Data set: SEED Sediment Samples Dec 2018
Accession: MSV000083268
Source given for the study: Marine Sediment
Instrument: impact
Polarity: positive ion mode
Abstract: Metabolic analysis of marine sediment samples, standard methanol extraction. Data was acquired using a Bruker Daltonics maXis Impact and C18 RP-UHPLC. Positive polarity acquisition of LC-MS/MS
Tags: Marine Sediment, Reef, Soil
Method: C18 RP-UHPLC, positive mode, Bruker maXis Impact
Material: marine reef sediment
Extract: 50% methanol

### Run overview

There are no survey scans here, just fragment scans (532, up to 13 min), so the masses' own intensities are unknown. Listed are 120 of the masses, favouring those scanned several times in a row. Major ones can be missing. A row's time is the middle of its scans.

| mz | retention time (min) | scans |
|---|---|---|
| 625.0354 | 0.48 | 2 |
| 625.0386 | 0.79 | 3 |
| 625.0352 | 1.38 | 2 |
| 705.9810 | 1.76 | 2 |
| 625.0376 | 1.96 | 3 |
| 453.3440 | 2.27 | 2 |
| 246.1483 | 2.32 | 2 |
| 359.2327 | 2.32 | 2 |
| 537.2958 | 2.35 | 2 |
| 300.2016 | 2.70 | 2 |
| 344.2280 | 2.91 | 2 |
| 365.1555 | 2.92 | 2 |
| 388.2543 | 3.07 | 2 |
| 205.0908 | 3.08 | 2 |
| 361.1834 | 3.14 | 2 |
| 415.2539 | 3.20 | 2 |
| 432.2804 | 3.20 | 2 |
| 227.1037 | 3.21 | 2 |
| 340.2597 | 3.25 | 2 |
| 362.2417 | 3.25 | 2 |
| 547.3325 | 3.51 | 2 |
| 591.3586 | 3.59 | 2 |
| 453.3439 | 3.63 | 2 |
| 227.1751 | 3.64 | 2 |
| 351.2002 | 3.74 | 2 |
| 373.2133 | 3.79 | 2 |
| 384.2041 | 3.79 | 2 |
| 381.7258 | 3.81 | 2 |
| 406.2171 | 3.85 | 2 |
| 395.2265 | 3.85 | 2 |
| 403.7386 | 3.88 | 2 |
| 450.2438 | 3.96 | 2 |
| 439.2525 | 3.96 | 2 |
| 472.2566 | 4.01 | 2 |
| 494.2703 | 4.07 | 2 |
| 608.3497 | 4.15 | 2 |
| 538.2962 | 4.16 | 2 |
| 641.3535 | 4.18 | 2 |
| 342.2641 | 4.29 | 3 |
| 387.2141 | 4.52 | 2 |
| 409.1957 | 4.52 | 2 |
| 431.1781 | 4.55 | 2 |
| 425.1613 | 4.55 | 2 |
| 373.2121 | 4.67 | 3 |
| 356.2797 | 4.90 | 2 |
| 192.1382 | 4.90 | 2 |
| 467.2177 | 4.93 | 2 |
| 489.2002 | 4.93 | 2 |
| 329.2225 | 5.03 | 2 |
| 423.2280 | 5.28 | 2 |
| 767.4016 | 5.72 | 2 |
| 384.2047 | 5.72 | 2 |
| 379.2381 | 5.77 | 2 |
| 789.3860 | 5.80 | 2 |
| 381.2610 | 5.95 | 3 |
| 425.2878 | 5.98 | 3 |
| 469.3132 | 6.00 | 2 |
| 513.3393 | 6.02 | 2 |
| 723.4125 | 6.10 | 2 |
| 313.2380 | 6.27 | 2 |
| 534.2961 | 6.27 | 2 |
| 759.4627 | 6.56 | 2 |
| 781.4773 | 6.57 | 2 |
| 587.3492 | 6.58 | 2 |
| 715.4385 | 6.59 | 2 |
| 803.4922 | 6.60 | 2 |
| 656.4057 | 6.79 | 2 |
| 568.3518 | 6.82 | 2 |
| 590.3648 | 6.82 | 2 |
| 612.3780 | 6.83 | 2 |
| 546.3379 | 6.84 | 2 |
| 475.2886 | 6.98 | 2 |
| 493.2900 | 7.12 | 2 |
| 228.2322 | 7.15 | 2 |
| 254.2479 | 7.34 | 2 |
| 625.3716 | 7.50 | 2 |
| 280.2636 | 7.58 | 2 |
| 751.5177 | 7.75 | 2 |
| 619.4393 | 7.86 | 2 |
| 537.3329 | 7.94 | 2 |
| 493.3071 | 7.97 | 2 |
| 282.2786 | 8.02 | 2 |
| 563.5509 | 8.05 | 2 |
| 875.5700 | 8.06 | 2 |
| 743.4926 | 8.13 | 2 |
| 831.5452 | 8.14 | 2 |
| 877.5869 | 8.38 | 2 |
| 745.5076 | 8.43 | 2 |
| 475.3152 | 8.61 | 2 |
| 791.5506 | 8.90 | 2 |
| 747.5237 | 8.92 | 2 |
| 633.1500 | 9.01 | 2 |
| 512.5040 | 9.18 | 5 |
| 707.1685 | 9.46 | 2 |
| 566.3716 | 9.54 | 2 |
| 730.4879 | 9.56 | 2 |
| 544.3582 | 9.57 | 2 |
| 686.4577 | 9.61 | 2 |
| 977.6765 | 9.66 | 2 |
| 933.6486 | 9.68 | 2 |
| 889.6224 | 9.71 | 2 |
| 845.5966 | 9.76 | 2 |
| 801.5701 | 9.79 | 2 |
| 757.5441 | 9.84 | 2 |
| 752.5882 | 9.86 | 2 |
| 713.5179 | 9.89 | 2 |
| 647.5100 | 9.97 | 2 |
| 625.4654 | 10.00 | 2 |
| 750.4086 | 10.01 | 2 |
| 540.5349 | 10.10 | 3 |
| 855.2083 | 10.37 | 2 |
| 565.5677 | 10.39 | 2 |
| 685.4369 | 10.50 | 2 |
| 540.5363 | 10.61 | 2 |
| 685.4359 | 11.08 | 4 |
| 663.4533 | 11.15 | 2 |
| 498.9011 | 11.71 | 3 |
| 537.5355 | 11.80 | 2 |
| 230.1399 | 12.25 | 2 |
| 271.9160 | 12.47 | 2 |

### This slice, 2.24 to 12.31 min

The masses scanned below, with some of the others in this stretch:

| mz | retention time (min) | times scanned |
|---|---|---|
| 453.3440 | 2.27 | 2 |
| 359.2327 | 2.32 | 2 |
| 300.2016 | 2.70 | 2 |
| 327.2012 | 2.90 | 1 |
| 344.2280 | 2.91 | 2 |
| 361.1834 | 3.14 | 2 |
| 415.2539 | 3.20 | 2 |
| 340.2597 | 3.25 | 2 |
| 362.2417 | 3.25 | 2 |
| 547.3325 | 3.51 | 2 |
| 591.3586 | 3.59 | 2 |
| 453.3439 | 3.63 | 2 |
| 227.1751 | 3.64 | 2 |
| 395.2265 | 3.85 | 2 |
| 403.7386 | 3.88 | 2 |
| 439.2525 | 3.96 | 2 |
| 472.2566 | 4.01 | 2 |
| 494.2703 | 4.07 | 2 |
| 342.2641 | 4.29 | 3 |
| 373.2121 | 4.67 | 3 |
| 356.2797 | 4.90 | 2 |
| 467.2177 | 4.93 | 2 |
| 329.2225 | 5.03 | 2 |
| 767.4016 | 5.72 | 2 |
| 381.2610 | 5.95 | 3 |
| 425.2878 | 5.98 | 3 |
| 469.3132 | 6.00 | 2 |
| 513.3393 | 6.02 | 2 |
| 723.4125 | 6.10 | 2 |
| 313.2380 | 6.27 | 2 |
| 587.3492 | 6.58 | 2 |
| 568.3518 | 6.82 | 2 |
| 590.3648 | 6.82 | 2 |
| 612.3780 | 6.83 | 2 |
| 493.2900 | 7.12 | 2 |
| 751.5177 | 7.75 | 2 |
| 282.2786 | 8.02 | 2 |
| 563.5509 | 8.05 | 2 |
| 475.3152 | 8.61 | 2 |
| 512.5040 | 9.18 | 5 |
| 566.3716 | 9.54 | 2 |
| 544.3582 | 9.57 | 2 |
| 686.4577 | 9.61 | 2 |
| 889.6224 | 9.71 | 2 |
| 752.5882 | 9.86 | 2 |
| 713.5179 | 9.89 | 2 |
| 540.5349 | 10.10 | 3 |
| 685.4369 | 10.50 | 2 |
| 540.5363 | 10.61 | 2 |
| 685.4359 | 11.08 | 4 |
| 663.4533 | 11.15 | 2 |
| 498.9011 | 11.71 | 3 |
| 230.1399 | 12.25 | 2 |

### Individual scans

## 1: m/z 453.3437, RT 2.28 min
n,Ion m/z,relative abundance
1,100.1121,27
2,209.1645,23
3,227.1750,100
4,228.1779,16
Composition C24H45N4O4+; not identified further.
Peaks:
- 100.1121: C6H14N+
- 209.1645: C12H21N2O+
- 227.1750: C12H23N2O2+

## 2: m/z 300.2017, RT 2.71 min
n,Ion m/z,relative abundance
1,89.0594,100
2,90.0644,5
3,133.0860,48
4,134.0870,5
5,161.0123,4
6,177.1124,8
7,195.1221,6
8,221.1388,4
C12H26O7, seen as [M+NH4]+; assigned to Hexaethylene glycol, OCCOCCOCCOCCOCCOCCO.
Peaks:
- 89.0594: C4H9O2+ (piece *CCOCCO)
- 133.0860: C6H13O3+ (piece *CCOCCOCCO)
- 195.1221: C8H19O5+ (piece *OCCOCCOCCOCCO)
- 221.1388: C10H21O5+ (piece *CCOCCOCCOCCOCCO)
Ranked candidates for C12H26O7 [M+NH4]+:
- Hexaethylene glycol, OCCOCCOCCOCCOCCOCCO (0.91)
- something else (0.09)

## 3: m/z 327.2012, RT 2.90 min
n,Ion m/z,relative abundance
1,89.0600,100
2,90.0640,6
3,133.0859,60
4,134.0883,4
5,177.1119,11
C14H30O8, seen as [M+H]+; assigned to heptaethylene glycol, OCCOCCOCCOCCOCCOCCOCCO. Likely class: Organooxygen compounds.
Peaks:
- 89.0600: C4H9O2+ (piece *CCOCCO)
- 133.0859: C6H13O3+ (piece *CCOCCOCCO)
- 177.1119: C8H17O4+ (piece *CCOCCOCCOCCO)
Ranked candidates for C14H30O8 [M+H]+:
- heptaethylene glycol, OCCOCCOCCOCCOCCOCCOCCO (0.99)
- something else (0.01)

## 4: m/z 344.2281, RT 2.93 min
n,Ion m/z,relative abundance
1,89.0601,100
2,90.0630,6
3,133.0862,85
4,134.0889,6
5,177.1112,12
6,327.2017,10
Appears at about the same time as scan 3, and the two masses fit one molecule, C14H30O8, as [M+H]+ there and [M+NH4]+ here. C14H30O8, [M+NH4]+: heptaethylene glycol or an isomer (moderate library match). OCCOCCOCCOCCOCCOCCOCCO. Belongs to Organic oxygen compounds / Organooxygen compounds.
Peaks:
- 89.0601: C4H9O2+
- 133.0862: C6H13O3+

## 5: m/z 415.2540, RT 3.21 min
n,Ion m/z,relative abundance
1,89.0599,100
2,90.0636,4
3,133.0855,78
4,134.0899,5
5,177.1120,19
Tentative: Nonaethylene glycol (C18H38O10, [M+H]+), OCCOCCOCCOCCOCCOCCOCCOCCOCCO, or a close isomer. (Organic oxygen compounds / Organooxygen compounds).
Peaks:
- 89.0599: C4H9O2+
- 133.0855: C6H13O3+
- 177.1120: C8H17O4+

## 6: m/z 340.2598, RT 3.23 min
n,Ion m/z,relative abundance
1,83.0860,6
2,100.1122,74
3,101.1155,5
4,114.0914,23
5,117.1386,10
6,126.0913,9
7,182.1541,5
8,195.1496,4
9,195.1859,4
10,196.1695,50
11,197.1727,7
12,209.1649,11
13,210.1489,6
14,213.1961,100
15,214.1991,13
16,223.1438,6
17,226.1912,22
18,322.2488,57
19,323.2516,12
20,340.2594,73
C18H34N3O3+; most likely C18H33N3O3 as [M+H]+. No structure assigned.
Peaks:
- 83.0860: C6H11+
- 100.1122: C6H14N+
- 114.0914: C6H12NO+
- 117.1386: C6H17N2+
- 126.0913: C7H12NO+
- 182.1541: C11H20NO+ loss of C7H14N2O2
- 195.1496: C11H19N2O+ loss of C7H15NO2
- 195.1859: C12H23N2+ loss of C6H11NO3
- 196.1695: C12H22NO+ loss of C6H12N2O2
- 209.1649: C12H21N2O+ loss of C6H13NO2
- 210.1489: C12H20NO2+ loss of C6H14N2O
- 213.1961: C12H25N2O+ loss of C6H9NO2
- 223.1438: C12H19N2O2+ loss of C6H15NO
- 226.1912: C12H24N3O+ loss of C6H10O2
- 322.2488: C18H32N3O2+ loss of H2O
- 340.2594: precursor
Ranked candidates for C18H33N3O3 [M+H]+:
- O=C1CCCCCNC(=O)CCCCC(=O)NCCCCCCN1 (in silico) (0.17)
- O=C1CCCCCNC(=O)CCCCCNC(=O)CCCCCN1 (0.12)
- something else (0.71)

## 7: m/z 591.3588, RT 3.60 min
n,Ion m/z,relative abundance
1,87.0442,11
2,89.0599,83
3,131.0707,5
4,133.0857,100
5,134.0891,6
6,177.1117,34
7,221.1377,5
Level 2: HO-PEG13-OH | C26H54O14 | [M+H]+ | OCCOCCOCCOCCOCCOCCOCCOCCOCCOCCOCCOCCOCCO.
Peaks:
- 87.0442: C4H7O2+
- 89.0599: C4H9O2+ (piece *CCOCCO)
- 131.0707: C6H11O3+
- 133.0857: C6H13O3+ (piece *CCOCCOCCO)
- 177.1117: C8H17O4+ (piece *CCOCCOCCOCCO)
- 221.1377: C10H21O5+ (piece *CCOCCOCCOCCOCCO)

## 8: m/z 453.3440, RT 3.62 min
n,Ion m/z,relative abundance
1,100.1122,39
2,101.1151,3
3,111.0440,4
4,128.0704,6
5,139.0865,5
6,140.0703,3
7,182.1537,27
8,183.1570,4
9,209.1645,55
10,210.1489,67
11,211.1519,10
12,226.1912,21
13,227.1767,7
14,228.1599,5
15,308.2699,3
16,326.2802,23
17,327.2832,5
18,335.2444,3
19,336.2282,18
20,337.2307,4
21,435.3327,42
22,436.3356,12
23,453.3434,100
Composition C24H45N4O4+; not identified further. Likely class: Lactams.
Peaks:
- 100.1122: C6H14N+
- 111.0440: C6H7O2+
- 128.0704: C6H10NO2+
- 139.0865: C7H11N2O+
- 140.0703: C7H10NO2+
- 182.1537: C11H20NO+
- 209.1645: C12H21N2O+
- 210.1489: C12H20NO2+
- 226.1912: C12H24N3O+
- 228.1599: C12H22NO3+
- 308.2699: C18H34N3O+ loss of C6H11NO3
- 326.2802: C18H36N3O2+ loss of C6H9NO2
- 335.2444: C18H31N4O2+ loss of C6H14O2
- 336.2282: C18H30N3O3+ loss of C6H15NO
- 435.3327: C24H43N4O3+ loss of H2O
- 453.3434: precursor

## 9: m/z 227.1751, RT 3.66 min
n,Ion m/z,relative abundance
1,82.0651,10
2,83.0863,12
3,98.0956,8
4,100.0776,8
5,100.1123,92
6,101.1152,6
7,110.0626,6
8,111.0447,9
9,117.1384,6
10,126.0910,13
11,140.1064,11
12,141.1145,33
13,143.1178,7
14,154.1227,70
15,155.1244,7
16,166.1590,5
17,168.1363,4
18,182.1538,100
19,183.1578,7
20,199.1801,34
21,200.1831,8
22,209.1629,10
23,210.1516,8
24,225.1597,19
Composition C12H23N2O2+; not identified further.
Peaks:
- 82.0651: C5H8N+ loss of C7H15NO2
- 83.0863: C6H11+ loss of C6H12N2O2
- 98.0956: C6H12N+ loss of C6H11NO2
- 100.1123: C6H14N+ loss of C6H9NO2
- 111.0447: C6H7O2+ loss of C6H16N2
- 117.1384: C6H17N2+ loss of C6H6O2
- 126.0910: C7H12NO+ loss of C5H11NO
- 140.1064: C8H14NO+ loss of C4H9NO
- 154.1227: C9H16NO+ loss of C3H7NO
- 166.1590: C11H20N+ loss of CH3NO2
- 182.1538: C11H20NO+ loss of CH3NO
- 199.1801: C11H23N2O+ loss of CO

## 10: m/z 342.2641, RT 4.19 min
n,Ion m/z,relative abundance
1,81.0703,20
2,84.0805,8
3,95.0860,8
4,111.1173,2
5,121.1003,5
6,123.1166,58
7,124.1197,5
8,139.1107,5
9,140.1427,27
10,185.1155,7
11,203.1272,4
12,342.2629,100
Composition C19H36NO4+; not identified further. Likely class: Fatty Acyls.
Peaks:
- 81.0703: C6H9+
- 84.0805: C5H10N+
- 95.0860: C7H11+
- 111.1173: C8H15+
- 121.1003: C9H13+
- 123.1166: C9H15+
- 139.1107: C9H15O+
- 140.1427: C9H18N+
- 203.1272: C10H19O4+ loss of C9H17N
- 342.2629: precursor

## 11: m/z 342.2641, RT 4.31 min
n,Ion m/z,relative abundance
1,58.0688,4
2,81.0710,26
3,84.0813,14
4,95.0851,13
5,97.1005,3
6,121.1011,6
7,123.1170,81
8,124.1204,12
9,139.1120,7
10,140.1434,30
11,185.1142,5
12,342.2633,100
Composition C19H36NO4+; not identified further. Likely class: Fatty Acyls.
Peaks:
- 84.0813: C5H10N+
- 95.0851: C7H11+
- 97.1005: C7H13+
- 121.1011: C9H13+
- 123.1170: C9H15+
- 139.1120: C9H15O+
- 140.1434: C9H18N+
- 342.2633: precursor

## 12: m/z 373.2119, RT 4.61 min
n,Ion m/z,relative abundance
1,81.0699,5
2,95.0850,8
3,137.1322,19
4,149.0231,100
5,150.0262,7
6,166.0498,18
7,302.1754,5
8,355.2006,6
C21H29N2O4+; most likely C21H28N2O4 as [M+H]+. No structure assigned. Likely class: Benzene and substituted derivatives.
Peaks:
- 81.0699: C6H9+
- 95.0850: C7H11+
- 137.1322: C10H17+
- 149.0231: C8H5O3+
- 166.0498: C8H8NO3+
- 302.1754: C18H24NO3+ loss of C3H5NO
- 355.2006: C21H27N2O3+ loss of H2O

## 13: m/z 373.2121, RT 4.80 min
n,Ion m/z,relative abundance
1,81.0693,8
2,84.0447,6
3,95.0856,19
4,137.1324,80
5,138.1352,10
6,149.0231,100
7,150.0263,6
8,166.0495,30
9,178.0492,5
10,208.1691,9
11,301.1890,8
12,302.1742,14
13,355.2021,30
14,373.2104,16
C21H29N2O4+; most likely C21H28N2O4 as [M+H]+. No structure assigned. Likely class: Benzene and substituted derivatives.
Peaks:
- 81.0693: C6H9+
- 84.0447: C4H6NO+
- 95.0856: C7H11+
- 137.1324: C10H17+
- 149.0231: C8H5O3+
- 166.0495: C8H8NO3+
- 178.0492: C9H8NO3+ loss of C12H21NO
- 208.1691: C13H22NO+ loss of C8H7NO3
- 302.1742: C18H24NO3+ loss of C3H5NO
- 355.2021: C21H27N2O3+ loss of H2O
- 373.2104: precursor

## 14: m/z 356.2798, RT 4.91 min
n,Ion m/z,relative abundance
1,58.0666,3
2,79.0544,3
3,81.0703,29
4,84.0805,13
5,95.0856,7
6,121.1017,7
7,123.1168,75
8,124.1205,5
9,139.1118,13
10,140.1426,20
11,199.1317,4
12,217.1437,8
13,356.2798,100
C20H38NO4+; most likely C20H37NO4 as [M+H]+. No structure assigned. Likely class: Fatty Acyls.
Peaks:
- 79.0544: C6H7+
- 81.0703: C6H9+
- 84.0805: C5H10N+
- 95.0856: C7H11+
- 121.1017: C9H13+
- 123.1168: C9H15+
- 139.1118: C9H15O+
- 140.1426: C9H18N+
- 217.1437: C11H21O4+ loss of C9H17N
- 356.2798: precursor
Ranked candidates for C20H37NO4 [M+H]+:
- COC(=O)CCCCCCCCC(=O)OC1CC(C)(C)NC(C)(C)C1 (in silico) (0.20)
- something else (0.80)

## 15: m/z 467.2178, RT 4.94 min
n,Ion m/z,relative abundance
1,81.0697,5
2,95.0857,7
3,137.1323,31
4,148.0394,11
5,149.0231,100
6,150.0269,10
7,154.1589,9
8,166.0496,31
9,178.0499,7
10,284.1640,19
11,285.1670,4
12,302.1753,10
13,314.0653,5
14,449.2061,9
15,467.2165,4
C26H31N2O6+; most likely C26H30N2O6 as [M+H]+. No structure assigned.
Peaks:
- 81.0697: C6H9+
- 95.0857: C7H11+
- 137.1323: C10H17+
- 148.0394: C8H6NO2+
- 149.0231: C8H5O3+
- 154.1589: C10H20N+
- 166.0496: C8H8NO3+
- 178.0499: C9H8NO3+
- 284.1640: C18H22NO2+ loss of C8H9NO4
- 302.1753: C18H24NO3+ loss of C8H7NO3
- 314.0653: C16H12NO6+ loss of C10H19N
- 449.2061: C26H29N2O5+ loss of H2O
- 467.2165: precursor

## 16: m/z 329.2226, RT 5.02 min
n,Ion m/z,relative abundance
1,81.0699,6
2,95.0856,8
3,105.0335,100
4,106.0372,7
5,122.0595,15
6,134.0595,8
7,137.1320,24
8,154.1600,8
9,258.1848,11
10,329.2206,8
C20H29N2O2+; most likely C20H28N2O2 as [M+H]+. No structure assigned. Likely class: Benzene and substituted derivatives.
Peaks:
- 81.0699: C6H9+
- 95.0856: C7H11+
- 105.0335: C7H5O+
- 122.0595: C7H8NO+
- 134.0595: C8H8NO+ loss of C12H21NO
- 137.1320: C10H17+ loss of C10H12N2O2
- 258.1848: C17H24NO+ loss of C3H5NO
- 329.2206: precursor
Ranked candidates for C20H28N2O2 [M+H]+:
- C=CC(=O)NC1CC(C)(C)CC(C)(CNC(=O)c2ccccc2)C1 (in silico) (0.17)
- something else (0.83)

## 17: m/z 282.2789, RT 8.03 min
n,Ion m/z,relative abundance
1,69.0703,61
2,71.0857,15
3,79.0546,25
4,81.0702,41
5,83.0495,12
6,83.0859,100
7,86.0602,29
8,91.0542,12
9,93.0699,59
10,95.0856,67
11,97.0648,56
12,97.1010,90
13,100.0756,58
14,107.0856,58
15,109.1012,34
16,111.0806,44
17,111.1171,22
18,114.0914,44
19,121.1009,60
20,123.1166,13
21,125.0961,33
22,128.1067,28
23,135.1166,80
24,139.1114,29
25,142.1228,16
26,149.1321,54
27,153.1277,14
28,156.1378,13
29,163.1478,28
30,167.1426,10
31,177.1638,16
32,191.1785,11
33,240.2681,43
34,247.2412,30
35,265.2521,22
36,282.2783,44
Composition C18H36NO+; not identified further. Likely class: Fatty Acyls.
Peaks:
- 69.0703: C5H9+
- 71.0857: C5H11+
- 79.0546: C6H7+
- 81.0702: C6H9+
- 83.0495: C5H7O+ loss of C13H29N
- 83.0859: C6H11+ loss of C12H25NO
- 86.0602: C4H8NO+ loss of C14H28
- 91.0542: C7H7+
- 93.0699: C7H9+
- 95.0856: C7H11+ loss of C11H25NO
- 97.0648: C6H9O+ loss of C12H27N
- 97.1010: C7H13+ loss of C11H23NO
- 100.0756: C5H10NO+ loss of C13H26
- 107.0856: C8H11+
- 109.1012: C8H13+ loss of C10H23NO
- 111.0806: C7H11O+ loss of C11H25N
- 111.1171: C8H15+ loss of C10H21NO
- 114.0914: C6H12NO+ loss of C12H24
- 121.1009: C9H13+
- 123.1166: C9H15+ loss of C9H21NO
- 125.0961: C8H13O+ loss of C10H23N
- 128.1067: C7H14NO+ loss of C11H22
- 135.1166: C10H15+
- 139.1114: C9H15O+ loss of C9H21N
- 142.1228: C8H16NO+ loss of C10H20
- 149.1321: C11H17+
- 153.1277: C10H17O+ loss of C8H19N
- 156.1378: C9H18NO+ loss of C9H18
- 167.1426: C11H19O+ loss of C7H17N
- 240.2681: C16H34N+ loss of C2H2O
- 247.2412: C18H31+ loss of H2O + NH3
- 265.2521: C18H33O+ loss of NH3
- 282.2783: precursor

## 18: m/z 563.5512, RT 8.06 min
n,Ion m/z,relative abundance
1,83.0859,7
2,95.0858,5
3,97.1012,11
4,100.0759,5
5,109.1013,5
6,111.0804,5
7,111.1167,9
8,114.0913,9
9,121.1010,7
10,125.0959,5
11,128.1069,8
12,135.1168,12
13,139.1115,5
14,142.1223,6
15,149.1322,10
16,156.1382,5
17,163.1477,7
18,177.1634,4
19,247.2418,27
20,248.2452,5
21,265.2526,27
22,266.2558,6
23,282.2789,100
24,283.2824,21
Composition C36H71N2O2+; not identified further. Likely class: Fatty Acyls.
Peaks:
- 83.0859: C6H11+
- 95.0858: C7H11+
- 97.1012: C7H13+
- 100.0759: C5H10NO+
- 109.1013: C8H13+
- 111.0804: C7H11O+
- 111.1167: C8H15+
- 114.0913: C6H12NO+
- 121.1010: C9H13+
- 125.0959: C8H13O+
- 128.1069: C7H14NO+
- 135.1168: C10H15+
- 139.1115: C9H15O+
- 142.1223: C8H16NO+
- 149.1322: C11H17+
- 156.1382: C9H18NO+
- 163.1477: C12H19+
- 177.1634: C13H21+
- 247.2418: C18H31+
- 265.2526: C18H33O+
- 282.2789: C18H36NO+

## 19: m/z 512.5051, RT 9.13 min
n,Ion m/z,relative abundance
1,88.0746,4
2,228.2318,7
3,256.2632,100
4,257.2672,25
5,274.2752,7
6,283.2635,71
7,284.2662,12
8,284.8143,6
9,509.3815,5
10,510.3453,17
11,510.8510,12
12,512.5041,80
Composition C32H66NO3+; not identified further.
Peaks:
- 228.2318: C14H30NO+
- 256.2632: C16H34NO+
- 283.2635: C18H35O2+
- 512.5041: precursor

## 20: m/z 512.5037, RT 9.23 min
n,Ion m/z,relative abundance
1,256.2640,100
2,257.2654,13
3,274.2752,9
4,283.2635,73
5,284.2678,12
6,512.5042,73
Composition C32H66NO3+; not identified further.
Peaks:
- 256.2640: C16H34NO+
- 283.2635: C18H35O2+
- 512.5042: precursor

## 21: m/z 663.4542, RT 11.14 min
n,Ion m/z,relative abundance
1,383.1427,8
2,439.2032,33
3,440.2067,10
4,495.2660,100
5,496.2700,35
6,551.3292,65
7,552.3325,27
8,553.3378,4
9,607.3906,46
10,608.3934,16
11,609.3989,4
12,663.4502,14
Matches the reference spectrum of Tris(2,4-di-tert-butylphenyl)phosphate. Formula C42H63O4P, ion [M+H]+, structure C(C)(C)(C)c1cc(C(C)(C)C)ccc1OP(=O)(Oc1ccc(C(C)(C)C)cc1C(C)(C)C)Oc1ccc(C(C)(C)C)cc1C(C)(C)C. Isomers are not excluded.
Peaks:
- 439.2032: C26H32O4P+
- 495.2660: C30H40O4P+ loss of C12H24
- 551.3292: C34H48O4P+ loss of C8H16
- 607.3906: C38H56O4P+ loss of C4H8
- 663.4502: precursor

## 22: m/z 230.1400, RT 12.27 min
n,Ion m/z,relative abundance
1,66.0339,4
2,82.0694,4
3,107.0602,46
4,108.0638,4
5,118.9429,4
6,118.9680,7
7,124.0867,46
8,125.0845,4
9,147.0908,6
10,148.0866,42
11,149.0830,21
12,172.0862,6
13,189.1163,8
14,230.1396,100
Composition C12H16N5+; not identified further. Likely class: Diazines.
Peaks:
- 66.0339: C4H4N+ loss of C8H12N4
- 107.0602: C6H7N2+ loss of C6H9N3
- 124.0867: C6H10N3+ loss of C6H6N2
- 147.0908: C9H11N2+ loss of C3H5N3
- 148.0866: C8H10N3+ loss of C4H6N2
- 149.0830: C7H9N4+ loss of C5H7N
- 172.0862: C10H10N3+ loss of C2H6N2
- 230.1396: precursor

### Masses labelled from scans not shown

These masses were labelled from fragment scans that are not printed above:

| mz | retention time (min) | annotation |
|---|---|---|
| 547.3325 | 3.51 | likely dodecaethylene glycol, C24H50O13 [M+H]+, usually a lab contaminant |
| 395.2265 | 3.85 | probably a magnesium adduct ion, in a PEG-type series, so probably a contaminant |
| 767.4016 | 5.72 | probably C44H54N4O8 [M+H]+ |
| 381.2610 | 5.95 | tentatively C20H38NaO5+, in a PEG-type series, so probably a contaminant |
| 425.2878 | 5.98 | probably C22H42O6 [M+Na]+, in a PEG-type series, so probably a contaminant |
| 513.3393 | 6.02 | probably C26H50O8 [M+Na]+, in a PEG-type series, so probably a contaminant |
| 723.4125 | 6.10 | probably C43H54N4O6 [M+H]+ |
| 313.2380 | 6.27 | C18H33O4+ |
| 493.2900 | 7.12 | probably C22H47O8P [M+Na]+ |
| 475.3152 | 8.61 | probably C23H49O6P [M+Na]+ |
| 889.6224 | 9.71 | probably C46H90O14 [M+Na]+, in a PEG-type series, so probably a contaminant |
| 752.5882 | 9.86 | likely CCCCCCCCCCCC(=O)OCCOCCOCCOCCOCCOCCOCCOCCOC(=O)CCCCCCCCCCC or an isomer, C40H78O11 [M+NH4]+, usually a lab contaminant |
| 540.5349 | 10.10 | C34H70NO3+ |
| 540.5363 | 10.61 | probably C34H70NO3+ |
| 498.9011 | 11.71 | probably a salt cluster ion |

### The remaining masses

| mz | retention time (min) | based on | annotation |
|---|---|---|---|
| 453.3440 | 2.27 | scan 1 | C24H45N4O4+ |
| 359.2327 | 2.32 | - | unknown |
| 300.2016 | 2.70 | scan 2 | Hexaethylene glycol, C12H26O7 [M+NH4]+, usually a lab contaminant |
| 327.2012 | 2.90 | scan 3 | heptaethylene glycol, C14H30O8 [M+H]+, usually a lab contaminant |
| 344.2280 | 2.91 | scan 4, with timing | probably [M+NH4]+ of the molecule that gives 327.2012 (heptaethylene glycol), usually a lab contaminant |
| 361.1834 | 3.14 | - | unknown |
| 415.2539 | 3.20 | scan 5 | tentatively Nonaethylene glycol or an isomer, C18H38O10 [M+H]+, usually a lab contaminant |
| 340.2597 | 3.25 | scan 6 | probably C18H33N3O3 [M+H]+ |
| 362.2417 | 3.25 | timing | probably [M+Na]+ of the molecule that gives 340.2597 (C18H33N3O3) |
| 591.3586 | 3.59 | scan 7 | putatively HO-PEG13-OH, C26H54O14 [M+H]+, usually a lab contaminant |
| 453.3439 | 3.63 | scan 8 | C24H45N4O4+ |
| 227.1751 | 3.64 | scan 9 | C12H23N2O2+ |
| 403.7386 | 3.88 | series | likely an ethoxylated polymer, one of a series with steps of C2H4O |
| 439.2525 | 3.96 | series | likely an ethoxylated polymer, one of a series with steps of C2H4O |
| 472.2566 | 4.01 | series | likely an ethoxylated polymer, one of a series with steps of C2H4O |
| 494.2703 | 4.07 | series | likely an ethoxylated polymer, one of a series with steps of C2H4O |
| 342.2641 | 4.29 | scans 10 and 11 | C19H36NO4+ |
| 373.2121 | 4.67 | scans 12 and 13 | probably C21H28N2O4 [M+H]+ |
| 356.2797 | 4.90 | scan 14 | probably C20H37NO4 [M+H]+ |
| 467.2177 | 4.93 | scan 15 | probably C26H30N2O6 [M+H]+ |
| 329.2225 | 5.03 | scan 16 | probably C20H28N2O2 [M+H]+ |
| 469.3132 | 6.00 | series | likely an ethoxylated polymer, one of a series with steps of C2H4O |
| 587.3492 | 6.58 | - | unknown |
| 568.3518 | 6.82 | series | likely an ethoxylated polymer, one of a series with steps of C2H4O |
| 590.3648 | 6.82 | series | likely an ethoxylated polymer, one of a series with steps of C2H4O |
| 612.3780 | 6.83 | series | likely an ethoxylated polymer, one of a series with steps of C2H4O |
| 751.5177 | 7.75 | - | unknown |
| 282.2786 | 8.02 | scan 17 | C18H36NO+ |
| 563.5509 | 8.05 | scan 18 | C36H71N2O2+ |
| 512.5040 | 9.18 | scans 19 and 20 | C32H66NO3+ |
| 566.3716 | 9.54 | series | likely an ethoxylated polymer, one of a series with steps of C2H4O |
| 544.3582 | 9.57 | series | likely an ethoxylated polymer, one of a series with steps of C2H4O |
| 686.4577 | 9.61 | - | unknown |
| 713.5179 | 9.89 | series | likely an ethoxylated polymer, one of a series with steps of C2H4O |
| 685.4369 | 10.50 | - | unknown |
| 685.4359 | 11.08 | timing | probably [M+Na]+ of the molecule that gives 663.4533 (putatively Tris(2,4-di-tert-butylphenyl)phosphate), usually a lab contaminant |
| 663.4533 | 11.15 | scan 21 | putatively Tris(2,4-di-tert-butylphenyl)phosphate, C42H63O4P [M+H]+, usually a lab contaminant |
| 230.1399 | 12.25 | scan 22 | C12H16N5+ |

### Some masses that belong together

- At 2.90 min, 2 masses probably come from one molecule, heptaethylene glycol (C14H30O8), usually a lab contaminant: 327.2012 [M+H]+ and 344.2280 [M+NH4]+.
- At 3.25 min, 2 masses probably come from one molecule, C18H33N3O3: 340.2597 [M+H]+ and 362.2417 [M+Na]+.
- At 11.15 min, 2 masses probably come from one molecule, putatively Tris(2,4-di-tert-butylphenyl)phosphate (C42H63O4P), usually a lab contaminant: 663.4533 [M+H]+ and 685.4359 [M+Na]+.